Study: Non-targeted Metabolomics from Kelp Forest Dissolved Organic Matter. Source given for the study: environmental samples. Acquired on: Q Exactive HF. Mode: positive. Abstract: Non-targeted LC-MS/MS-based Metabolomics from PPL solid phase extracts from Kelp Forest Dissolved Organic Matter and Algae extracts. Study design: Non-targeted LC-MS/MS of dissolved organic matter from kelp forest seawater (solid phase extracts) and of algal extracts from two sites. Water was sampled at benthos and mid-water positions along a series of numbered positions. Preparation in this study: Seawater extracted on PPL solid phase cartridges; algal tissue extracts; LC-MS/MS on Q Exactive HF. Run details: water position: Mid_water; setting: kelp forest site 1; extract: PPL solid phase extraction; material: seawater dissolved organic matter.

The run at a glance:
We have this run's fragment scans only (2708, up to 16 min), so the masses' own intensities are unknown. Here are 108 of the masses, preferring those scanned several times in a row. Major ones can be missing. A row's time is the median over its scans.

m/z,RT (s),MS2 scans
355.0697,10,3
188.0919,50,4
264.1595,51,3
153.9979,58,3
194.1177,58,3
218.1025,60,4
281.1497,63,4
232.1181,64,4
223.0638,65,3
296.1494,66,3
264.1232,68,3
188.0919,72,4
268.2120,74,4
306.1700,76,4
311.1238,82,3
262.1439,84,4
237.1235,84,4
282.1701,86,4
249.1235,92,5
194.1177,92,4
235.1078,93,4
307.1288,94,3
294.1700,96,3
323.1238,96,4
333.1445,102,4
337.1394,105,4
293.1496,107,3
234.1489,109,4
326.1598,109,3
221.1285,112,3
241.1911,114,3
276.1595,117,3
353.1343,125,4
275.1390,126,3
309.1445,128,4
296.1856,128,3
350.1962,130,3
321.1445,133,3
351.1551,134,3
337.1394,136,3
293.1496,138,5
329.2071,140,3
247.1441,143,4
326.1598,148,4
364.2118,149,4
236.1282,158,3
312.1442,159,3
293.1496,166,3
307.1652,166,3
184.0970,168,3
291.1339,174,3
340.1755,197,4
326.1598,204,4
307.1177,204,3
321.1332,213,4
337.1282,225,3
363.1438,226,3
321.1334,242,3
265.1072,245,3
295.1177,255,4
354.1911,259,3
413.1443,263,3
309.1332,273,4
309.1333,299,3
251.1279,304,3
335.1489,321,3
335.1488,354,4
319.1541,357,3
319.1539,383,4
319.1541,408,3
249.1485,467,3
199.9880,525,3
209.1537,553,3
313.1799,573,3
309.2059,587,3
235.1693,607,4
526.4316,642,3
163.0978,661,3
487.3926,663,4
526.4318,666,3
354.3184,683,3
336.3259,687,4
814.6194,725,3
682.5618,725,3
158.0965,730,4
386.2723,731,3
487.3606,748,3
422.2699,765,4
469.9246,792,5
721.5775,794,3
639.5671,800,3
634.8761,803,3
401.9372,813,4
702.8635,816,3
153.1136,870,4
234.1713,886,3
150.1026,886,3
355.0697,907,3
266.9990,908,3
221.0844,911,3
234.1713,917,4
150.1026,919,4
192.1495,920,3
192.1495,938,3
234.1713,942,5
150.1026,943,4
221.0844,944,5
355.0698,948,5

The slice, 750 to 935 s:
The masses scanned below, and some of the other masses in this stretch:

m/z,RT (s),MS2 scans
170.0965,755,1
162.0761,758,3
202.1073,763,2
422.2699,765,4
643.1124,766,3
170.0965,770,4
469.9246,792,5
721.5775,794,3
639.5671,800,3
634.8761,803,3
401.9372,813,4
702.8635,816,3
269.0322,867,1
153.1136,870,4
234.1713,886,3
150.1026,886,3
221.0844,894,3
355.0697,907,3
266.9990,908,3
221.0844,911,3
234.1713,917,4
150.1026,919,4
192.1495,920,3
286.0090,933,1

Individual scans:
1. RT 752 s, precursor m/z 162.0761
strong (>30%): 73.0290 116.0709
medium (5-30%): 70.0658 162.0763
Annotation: Composition C6H12NO4+; not identified further. Confidence 0.99.
Peak formulas, by exact mass: 162.0763 precursor | 116.0709 C5H10NO2+ (CH2O2 lost) | 73.0290 C3H5O2+ (C3H7NO2 lost) | 70.0658 C4H8N+ (C2H4O4 lost)

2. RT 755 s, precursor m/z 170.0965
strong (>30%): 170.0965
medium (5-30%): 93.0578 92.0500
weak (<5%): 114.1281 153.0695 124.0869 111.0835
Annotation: Composition C12H12N+; not identified further. Confidence 1.00. Class: Benzene and substituted derivatives.
Peak formulas, by exact mass: 170.0965 precursor | 153.0695 C12H9+ (NH3 lost) | 93.0578 C6H7N+• | 92.0500 C6H6N+ (C6H6 lost)

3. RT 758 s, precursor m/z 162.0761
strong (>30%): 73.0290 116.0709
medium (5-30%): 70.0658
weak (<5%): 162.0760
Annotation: Composition C6H12NO4+; not identified further. Confidence 0.99.
Peak formulas, by exact mass: 162.0760 precursor | 116.0709 C5H10NO2+ (CH2O2 lost) | 73.0290 C3H5O2+ (C3H7NO2 lost) | 70.0658 C4H8N+ (C2H4O4 lost)

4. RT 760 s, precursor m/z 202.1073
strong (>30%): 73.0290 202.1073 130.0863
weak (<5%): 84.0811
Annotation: Composition C9H16NO4+; not identified further. Confidence 0.99.
Peak formulas, by exact mass: 202.1073 precursor | 130.0863 C6H12NO2+ (C3H4O2 lost) | 73.0290 C3H5O2+

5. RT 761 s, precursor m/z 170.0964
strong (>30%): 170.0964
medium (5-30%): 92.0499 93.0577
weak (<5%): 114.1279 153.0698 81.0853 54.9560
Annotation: Composition C12H12N+; not identified further. Confidence 1.00.
Peak formulas, by exact mass: 170.0964 precursor | 153.0698 C12H9+ (NH3 lost) | 93.0577 C6H7N+• | 92.0499 C6H6N+ (C6H6 lost)

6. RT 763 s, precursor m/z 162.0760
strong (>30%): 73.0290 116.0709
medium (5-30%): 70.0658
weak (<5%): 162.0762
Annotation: Composition C6H12NO4+; not identified further. Confidence 0.99.
Peak formulas, by exact mass: 162.0762 precursor | 116.0709 C5H10NO2+ (CH2O2 lost) | 73.0290 C3H5O2+ (C3H7NO2 lost) | 70.0658 C4H8N+ (C2H4O4 lost)

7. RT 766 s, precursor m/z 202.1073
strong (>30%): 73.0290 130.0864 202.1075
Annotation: Composition C9H16NO4+; not identified further. Confidence 0.99.
Peak formulas, by exact mass: 202.1075 precursor | 130.0864 C6H12NO2+ (C3H4O2 lost) | 73.0290 C3H5O2+

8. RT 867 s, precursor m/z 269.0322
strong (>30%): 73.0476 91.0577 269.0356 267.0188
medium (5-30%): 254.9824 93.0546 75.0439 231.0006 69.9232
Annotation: Low-mass fragments fit 93.0546 C3H9O3+, 75.0439 C3H7O2+. No formula scored well. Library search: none.

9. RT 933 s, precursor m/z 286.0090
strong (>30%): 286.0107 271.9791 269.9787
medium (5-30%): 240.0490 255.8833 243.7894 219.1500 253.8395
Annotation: Reads as inorganic or metal-containing ion. Confidence 0.65.

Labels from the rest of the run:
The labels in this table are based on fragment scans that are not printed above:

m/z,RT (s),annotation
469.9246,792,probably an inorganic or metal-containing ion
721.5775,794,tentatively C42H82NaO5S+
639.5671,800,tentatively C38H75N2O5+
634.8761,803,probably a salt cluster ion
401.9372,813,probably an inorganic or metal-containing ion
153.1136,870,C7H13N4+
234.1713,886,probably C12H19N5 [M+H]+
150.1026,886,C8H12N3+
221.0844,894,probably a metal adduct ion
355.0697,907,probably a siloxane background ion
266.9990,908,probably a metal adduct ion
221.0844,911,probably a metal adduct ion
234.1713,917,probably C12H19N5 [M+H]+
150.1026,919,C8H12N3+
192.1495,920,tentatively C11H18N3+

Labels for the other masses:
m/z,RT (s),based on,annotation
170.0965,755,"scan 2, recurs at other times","C12H12N+ (perhaps background, or a peak's tail)"
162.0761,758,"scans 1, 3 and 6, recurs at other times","C6H12NO4+ (perhaps background, or a peak's tail)"
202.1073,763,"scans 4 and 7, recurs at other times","C9H16NO4+ (perhaps background, or a peak's tail)"
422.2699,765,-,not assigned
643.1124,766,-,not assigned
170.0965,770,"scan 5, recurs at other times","C12H12N+ (perhaps background, or a peak's tail)"
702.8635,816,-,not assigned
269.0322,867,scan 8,not assigned
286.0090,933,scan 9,probably an inorganic or metal-containing ion